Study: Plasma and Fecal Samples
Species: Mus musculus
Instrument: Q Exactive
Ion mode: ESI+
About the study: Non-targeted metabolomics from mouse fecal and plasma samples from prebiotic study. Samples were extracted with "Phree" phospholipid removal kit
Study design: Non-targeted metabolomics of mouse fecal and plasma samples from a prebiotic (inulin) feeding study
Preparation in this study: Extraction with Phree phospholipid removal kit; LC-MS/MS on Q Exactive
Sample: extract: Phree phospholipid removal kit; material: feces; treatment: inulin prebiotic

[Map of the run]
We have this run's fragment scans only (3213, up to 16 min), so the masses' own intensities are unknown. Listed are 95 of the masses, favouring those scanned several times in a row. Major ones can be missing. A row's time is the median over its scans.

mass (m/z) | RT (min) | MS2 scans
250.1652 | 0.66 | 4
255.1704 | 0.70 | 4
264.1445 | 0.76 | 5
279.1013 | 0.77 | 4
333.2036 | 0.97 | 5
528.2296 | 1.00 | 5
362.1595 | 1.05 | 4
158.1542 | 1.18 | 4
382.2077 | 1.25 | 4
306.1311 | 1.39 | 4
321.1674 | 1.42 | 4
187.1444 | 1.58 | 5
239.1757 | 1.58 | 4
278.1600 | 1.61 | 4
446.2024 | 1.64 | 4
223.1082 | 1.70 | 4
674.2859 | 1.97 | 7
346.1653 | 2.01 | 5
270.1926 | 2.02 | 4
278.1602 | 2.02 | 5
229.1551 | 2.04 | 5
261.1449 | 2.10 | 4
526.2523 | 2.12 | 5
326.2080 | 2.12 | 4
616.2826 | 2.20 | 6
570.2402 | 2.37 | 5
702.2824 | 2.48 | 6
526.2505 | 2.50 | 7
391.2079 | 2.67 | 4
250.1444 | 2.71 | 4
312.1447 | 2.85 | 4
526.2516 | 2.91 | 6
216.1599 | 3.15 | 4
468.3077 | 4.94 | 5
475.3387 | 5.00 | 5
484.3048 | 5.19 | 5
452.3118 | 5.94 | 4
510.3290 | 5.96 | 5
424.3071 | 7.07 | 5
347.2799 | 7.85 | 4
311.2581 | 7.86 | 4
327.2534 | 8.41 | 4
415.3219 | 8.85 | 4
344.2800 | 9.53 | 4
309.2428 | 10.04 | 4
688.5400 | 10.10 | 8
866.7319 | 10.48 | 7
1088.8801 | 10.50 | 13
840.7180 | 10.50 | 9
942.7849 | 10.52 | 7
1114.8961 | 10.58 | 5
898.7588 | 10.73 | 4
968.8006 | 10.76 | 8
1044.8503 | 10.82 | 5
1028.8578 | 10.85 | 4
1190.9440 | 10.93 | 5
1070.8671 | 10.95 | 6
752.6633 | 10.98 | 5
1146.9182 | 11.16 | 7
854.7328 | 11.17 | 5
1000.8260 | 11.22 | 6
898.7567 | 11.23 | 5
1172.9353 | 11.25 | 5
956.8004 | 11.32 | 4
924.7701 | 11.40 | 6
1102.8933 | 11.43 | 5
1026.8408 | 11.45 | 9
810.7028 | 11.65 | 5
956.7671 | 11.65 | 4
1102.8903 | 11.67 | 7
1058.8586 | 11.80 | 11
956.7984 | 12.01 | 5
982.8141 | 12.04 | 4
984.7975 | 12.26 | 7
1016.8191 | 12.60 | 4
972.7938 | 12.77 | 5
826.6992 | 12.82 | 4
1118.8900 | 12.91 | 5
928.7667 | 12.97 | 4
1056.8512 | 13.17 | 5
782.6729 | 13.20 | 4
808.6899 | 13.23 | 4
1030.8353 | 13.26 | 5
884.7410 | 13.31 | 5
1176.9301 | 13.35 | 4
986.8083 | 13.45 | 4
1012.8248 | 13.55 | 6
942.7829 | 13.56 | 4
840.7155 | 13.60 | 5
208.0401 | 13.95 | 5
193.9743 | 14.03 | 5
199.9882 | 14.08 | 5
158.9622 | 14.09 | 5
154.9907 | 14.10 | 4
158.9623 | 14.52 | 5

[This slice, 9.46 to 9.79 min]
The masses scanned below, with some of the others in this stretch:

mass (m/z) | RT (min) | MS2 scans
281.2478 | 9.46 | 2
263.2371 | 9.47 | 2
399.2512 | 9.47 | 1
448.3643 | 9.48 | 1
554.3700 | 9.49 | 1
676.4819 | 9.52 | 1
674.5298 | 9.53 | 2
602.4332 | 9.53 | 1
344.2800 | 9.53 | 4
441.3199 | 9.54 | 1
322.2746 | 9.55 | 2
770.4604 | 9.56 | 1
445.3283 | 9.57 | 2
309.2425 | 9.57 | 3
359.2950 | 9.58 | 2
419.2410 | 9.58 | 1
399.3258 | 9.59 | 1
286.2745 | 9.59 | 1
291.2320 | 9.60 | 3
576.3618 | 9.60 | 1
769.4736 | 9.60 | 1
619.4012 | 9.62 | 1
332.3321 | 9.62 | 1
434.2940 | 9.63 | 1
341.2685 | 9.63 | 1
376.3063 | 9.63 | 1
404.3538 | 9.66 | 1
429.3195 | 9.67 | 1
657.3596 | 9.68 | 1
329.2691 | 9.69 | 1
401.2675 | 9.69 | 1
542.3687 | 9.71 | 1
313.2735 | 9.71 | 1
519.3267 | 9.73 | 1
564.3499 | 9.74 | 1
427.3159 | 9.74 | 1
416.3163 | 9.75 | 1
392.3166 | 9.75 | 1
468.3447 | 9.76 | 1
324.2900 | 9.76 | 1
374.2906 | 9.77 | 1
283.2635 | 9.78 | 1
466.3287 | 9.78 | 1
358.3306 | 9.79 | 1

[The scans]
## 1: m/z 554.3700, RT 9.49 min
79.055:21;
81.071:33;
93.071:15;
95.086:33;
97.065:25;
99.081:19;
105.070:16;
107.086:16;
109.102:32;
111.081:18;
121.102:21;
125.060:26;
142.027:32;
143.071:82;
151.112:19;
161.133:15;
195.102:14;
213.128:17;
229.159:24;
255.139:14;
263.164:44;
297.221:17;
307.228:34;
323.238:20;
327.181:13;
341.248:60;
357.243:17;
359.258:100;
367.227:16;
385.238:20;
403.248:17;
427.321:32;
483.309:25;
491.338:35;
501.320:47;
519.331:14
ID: Fragment formulas: 501.320 C30H45O6+, 491.338 C29H47O6+, 359.258 C23H35O3+, 307.228 C19H31O3+, 263.164 C16H23O3+, 143.071 C7H11O3+. Tentative composition C30H52NO8+. Estimated probability 0.54.

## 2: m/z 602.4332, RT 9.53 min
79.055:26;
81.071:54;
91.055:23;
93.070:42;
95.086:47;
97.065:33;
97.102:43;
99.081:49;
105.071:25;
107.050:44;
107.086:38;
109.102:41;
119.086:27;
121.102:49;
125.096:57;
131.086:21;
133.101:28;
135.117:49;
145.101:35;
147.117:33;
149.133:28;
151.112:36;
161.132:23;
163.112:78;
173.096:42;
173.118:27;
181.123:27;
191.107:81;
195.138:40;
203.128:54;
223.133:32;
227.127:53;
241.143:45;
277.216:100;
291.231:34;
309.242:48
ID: Fragments with one fitting formula: 135.117 C10H15+, 125.096 C8H13O+, 121.102 C9H13+, 99.081 C6H11O+, 81.071 C6H9+. Ranked ion formulas (unconfirmed): C36H61NO4P+ 0.21.

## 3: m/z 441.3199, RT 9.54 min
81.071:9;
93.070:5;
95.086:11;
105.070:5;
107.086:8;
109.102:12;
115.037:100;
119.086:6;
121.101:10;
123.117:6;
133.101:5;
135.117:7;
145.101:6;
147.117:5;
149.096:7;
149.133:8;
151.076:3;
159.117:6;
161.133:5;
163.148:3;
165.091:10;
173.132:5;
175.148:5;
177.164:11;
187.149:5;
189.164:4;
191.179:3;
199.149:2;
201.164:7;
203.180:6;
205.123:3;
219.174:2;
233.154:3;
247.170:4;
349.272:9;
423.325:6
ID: Fragments with one fitting formula: 149.133 C11H17+, 121.101 C9H13+, 109.102 C8H13+, 95.086 C7H11+, 81.071 C6H9+.

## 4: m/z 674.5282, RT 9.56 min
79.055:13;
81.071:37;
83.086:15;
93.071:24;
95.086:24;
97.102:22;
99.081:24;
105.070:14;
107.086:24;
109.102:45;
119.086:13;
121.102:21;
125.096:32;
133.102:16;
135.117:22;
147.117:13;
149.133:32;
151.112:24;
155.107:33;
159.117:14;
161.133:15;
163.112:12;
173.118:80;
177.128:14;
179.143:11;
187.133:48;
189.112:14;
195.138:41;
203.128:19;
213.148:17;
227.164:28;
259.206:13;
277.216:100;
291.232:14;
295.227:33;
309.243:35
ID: Fragments with one fitting formula: 149.133 C11H17+, 125.096 C8H13O+, 109.102 C8H13+, 99.081 C6H11O+, 81.071 C6H9+. Ranked ion formulas (unconfirmed): C41H73NO4P+ 0.26.

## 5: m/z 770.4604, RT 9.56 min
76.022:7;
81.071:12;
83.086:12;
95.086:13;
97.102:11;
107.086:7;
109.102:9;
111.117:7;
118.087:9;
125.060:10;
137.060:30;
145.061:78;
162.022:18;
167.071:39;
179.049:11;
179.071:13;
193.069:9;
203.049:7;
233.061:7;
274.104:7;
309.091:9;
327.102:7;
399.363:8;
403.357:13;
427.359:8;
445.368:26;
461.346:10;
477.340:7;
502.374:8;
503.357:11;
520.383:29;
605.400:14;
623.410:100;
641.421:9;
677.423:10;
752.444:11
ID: Fragments with one fitting formula: 145.061 C5H9N2O3+, 97.102 C7H13+, 95.086 C7H11+, 83.086 C6H11+, 81.071 C6H9+.

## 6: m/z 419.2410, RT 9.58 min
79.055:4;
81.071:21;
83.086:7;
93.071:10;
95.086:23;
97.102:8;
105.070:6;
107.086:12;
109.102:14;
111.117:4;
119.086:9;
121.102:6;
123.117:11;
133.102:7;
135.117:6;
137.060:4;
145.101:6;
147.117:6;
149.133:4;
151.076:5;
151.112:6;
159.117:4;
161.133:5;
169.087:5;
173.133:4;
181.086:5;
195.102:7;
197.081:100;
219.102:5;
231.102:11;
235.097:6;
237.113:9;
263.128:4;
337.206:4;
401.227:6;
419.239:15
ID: Fragment formulas: 231.102 C14H15O3+, 197.081 C10H13O4+, 109.102 C8H13+, 107.086 C8H11+, 95.086 C7H11+, 81.071 C6H9+. C24H35O6+; most likely C24H34O6 as [M+H]+. No structure assigned. Estimated probability 0.71. Likely class: Prenol lipids.

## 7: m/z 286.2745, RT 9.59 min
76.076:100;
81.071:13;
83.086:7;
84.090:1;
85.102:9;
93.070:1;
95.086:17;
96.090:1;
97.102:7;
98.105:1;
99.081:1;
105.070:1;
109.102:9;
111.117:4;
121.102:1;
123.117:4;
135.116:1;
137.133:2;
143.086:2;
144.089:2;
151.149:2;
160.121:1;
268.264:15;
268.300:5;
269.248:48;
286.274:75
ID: Losses from the precursor: NH3 to 269.248, H2O to 268.264. Tentatively N-(2-hydroxypropyl)tetradecanamide, CCCCCCCCCCCCCC(=O)NCC(C)O or a related isomer (C17H35NO2, [M+H]+). Estimated probability 0.61. Likely class: Fatty Acyls.

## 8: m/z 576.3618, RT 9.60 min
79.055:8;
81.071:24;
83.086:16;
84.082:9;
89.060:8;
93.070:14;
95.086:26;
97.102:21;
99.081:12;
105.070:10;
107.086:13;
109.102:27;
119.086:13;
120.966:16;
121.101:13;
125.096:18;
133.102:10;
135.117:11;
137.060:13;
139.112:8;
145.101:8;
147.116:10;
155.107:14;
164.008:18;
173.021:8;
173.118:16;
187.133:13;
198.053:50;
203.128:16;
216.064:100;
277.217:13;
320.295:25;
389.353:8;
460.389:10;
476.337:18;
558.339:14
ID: Fragments with one fitting formula: 125.096 C8H13O+, 109.102 C8H13+, 97.102 C7H13+, 95.086 C7H11+, 81.071 C6H9+.

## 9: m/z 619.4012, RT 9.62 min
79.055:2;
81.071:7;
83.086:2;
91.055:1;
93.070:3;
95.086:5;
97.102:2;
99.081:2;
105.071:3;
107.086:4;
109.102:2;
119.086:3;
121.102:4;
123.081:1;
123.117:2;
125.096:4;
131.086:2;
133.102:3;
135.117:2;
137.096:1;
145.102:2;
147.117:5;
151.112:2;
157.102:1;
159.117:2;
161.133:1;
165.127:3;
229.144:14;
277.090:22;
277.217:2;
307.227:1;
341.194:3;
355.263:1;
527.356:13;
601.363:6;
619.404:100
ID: Fragments with one fitting formula: 147.117 C11H15+, 121.102 C9H13+, 107.086 C8H11+, 95.086 C7H11+, 81.071 C6H9+. Ranked ion formulas (unconfirmed): C36H59O6S+ 0.21.

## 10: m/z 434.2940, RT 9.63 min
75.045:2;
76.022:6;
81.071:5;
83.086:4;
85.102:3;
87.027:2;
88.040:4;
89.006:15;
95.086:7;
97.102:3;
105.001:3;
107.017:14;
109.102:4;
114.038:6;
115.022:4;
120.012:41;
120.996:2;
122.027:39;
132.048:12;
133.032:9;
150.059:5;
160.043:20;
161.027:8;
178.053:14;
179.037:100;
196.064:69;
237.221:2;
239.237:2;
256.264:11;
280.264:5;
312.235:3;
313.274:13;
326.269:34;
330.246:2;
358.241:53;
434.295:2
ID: Tentatively CCCCCCCCCCCCCCCC(=O)NC(CSCC(O)CO)C(=O)O or a related isomer (C22H43NO5S, [M+H]+). Estimated probability 0.51. Likely class: Carboxylic acids and derivatives.

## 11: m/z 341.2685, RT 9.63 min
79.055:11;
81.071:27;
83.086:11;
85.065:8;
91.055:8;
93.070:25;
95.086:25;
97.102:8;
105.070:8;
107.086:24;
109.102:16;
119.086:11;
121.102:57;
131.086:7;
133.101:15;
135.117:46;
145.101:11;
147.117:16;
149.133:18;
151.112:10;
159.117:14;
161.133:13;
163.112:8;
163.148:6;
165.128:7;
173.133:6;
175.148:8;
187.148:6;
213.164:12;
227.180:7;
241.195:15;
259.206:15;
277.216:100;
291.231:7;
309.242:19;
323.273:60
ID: Losses from the precursor: CH4O to 309.242. Fragment formulas: 277.216 C18H29O2+, 121.102 C9H13+. C20H37O4+; most likely C20H36O4 as [M+H]+. No structure assigned. Estimated probability 0.83.
Possible structures for C20H36O4 [M+H]+ (probability): dimethyl (E)-octadec-9-enedioate, COC(=O)CCCCCCCC=CCCCCCCCC(=O)OC 34%; none of these 66%

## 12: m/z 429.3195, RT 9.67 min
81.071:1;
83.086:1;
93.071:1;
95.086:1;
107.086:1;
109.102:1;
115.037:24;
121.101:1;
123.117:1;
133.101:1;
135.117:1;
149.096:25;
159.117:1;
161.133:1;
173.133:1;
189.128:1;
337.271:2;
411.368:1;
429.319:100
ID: Assigned product ions: 337.271 C19H38NaO3+, 149.096 C10H13O+, 115.037 C3H8NaO3+. C22H46NaO6+; most likely C22H46O6 as [M+Na]+. No structure assigned. Estimated probability 0.73.

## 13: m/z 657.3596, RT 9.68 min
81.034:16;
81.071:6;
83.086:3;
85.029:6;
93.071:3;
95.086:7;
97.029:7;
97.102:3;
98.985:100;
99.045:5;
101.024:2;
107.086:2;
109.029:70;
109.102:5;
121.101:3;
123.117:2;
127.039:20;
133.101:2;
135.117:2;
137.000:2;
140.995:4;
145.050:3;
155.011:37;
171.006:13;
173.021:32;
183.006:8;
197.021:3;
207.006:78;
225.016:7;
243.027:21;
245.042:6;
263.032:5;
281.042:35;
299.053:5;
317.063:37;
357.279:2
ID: Fragments with one fitting formula: 127.039 C6H7O3+, 109.029 C6H5O2+, 97.029 C5H5O2+, 95.086 C7H11+, 81.034 C5H5O+. Ranked ion formulas (unconfirmed): C35H54NaO10+ 0.13.

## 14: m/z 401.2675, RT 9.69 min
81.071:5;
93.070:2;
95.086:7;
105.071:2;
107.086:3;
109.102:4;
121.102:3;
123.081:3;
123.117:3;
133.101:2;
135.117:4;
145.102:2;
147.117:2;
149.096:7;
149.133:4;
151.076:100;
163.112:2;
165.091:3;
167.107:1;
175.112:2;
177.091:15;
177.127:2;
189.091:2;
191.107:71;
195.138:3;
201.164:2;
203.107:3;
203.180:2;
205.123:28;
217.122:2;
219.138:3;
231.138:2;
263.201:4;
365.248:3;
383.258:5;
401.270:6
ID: Assigned ions: 205.123 C13H17O2+, 191.107 C12H15O2+, 151.076 C9H11O2+. Tentatively 11'-carboxy-gamma-tocotrienol, CC(=CCCC1(C)CCc2cc(O)c(C)c(C)c2O1)CCC=C(C)CCC(=O)O (C25H36O4, [M+H]+). Estimated probability 0.58. Likely class: Prenol lipids.
Possible structures for C25H36O4 [M+H]+ (probability): 11'-carboxy-gamma-tocotrienol, CC(=CCCC1(C)CCc2cc(O)c(C)c(C)c2O1)CCC=C(C)CCC(=O)O 58%; none of these 42%

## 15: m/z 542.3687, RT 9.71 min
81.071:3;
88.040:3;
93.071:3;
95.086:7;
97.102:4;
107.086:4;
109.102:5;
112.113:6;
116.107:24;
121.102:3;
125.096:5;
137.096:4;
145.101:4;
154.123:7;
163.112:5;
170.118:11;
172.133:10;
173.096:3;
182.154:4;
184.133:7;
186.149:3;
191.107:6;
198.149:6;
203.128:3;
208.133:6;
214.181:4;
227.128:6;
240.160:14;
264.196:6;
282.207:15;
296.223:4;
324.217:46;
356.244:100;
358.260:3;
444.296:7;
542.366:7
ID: Fragments with one fitting formula: 125.096 C8H13O+, 116.107 C6H14NO+, 112.113 C7H14N+, 95.086 C7H11+. Ranked ion formulas (unconfirmed): C29H52NO8+ 0.79.

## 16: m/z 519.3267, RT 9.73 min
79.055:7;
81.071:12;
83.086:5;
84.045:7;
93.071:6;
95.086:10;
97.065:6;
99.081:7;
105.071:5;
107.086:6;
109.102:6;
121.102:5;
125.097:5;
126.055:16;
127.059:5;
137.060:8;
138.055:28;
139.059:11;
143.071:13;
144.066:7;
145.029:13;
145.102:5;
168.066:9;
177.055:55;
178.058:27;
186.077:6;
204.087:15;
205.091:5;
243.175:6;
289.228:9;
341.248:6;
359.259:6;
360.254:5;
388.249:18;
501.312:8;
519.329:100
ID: Fragments with one fitting formula: 143.071 C7H11O3+, 138.055 C7H8NO2+, 126.055 C6H8NO2+, 95.086 C7H11+, 81.071 C6H9+.

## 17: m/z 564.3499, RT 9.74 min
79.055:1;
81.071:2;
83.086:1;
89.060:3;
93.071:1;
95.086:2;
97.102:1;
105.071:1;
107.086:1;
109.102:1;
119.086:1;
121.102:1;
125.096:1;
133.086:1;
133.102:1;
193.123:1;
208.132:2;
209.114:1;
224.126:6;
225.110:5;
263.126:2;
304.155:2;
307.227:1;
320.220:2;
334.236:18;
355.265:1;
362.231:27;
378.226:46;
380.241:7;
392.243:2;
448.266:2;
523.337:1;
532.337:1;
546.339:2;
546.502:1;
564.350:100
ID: Fragments with one fitting formula: 89.060 C4H9O2+. Ranked ion formulas (unconfirmed): C29H51NNaO8+ 0.12.

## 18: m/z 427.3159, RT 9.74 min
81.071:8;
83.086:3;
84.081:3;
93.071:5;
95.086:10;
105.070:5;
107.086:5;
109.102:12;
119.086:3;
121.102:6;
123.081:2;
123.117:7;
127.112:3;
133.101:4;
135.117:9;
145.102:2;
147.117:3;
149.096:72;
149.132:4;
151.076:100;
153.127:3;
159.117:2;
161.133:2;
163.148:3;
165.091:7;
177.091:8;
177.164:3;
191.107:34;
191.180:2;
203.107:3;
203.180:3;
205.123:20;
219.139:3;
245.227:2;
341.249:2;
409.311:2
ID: Fragments with one fitting formula: 135.117 C10H15+, 123.117 C9H15+, 109.102 C8H13+, 95.086 C7H11+, 81.071 C6H9+. Ranked ion formulas (unconfirmed): C23H43N2O5+ 0.46.

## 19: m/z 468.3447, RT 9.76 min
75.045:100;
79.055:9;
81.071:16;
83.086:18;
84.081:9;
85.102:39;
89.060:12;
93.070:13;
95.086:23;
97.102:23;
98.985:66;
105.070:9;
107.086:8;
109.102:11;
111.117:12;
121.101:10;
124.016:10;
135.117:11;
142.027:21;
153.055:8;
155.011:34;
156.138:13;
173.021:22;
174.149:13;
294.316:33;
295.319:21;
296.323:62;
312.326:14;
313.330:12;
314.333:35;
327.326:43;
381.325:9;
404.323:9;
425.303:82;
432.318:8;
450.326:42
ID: Losses from the precursor: C2H8NO4P to 327.326. A weak lead: LPE O-18:0, C23H50NO6P, [M+H]+. Estimated probability 0.63.

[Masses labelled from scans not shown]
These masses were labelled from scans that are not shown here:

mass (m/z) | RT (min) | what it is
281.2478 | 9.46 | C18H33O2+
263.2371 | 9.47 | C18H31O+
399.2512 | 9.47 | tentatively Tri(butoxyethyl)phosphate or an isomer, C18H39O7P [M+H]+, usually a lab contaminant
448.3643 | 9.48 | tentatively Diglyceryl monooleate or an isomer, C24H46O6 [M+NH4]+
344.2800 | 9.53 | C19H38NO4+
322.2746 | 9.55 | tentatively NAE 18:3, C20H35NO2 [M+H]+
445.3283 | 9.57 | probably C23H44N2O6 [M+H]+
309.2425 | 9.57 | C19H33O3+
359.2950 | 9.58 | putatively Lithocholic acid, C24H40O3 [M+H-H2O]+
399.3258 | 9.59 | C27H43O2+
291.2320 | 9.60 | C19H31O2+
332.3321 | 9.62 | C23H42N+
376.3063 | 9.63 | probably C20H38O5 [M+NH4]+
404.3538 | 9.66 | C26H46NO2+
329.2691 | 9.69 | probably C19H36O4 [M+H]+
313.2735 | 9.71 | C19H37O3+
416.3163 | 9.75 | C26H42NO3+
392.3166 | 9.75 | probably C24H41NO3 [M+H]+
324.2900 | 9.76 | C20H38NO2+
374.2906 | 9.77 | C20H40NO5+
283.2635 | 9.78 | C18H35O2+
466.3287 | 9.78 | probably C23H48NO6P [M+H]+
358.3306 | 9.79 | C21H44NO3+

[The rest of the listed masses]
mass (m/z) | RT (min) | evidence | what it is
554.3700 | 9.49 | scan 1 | tentatively C30H52NO8+
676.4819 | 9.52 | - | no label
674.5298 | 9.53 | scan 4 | no label
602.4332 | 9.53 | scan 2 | no label
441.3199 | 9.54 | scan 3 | no label
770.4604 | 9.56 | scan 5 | no label
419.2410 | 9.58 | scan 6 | probably C24H34O6 [M+H]+
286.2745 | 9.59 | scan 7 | tentatively N-(2-hydroxypropyl)tetradecanamide or an isomer, C17H35NO2 [M+H]+, usually a lab contaminant
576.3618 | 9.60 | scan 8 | no label
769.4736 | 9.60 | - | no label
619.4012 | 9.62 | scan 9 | no label
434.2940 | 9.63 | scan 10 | tentatively CCCCCCCCCCCCCCCC(=O)NC(CSCC(O)CO)C(=O)O or an isomer, C22H43NO5S [M+H]+
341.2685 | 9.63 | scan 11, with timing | probably [M+H-H2O]+ of the molecule that gives 376.3063 (C20H38O5)
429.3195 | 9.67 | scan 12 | probably C22H46O6 [M+Na]+
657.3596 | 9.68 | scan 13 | no label
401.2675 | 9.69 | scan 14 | tentatively 11'-carboxy-gamma-tocotrienol, C25H36O4 [M+H]+
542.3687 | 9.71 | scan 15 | no label
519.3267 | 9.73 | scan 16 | no label
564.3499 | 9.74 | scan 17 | no label
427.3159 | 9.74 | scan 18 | no label
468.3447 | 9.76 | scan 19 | tentatively LPE O-18:0, C23H50NO6P [M+H]+

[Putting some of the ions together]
- At 9.63 min, 2 masses probably come from one molecule, C20H38O5: 376.3063 [M+NH4]+ and 341.2685 [M+H-H2O]+.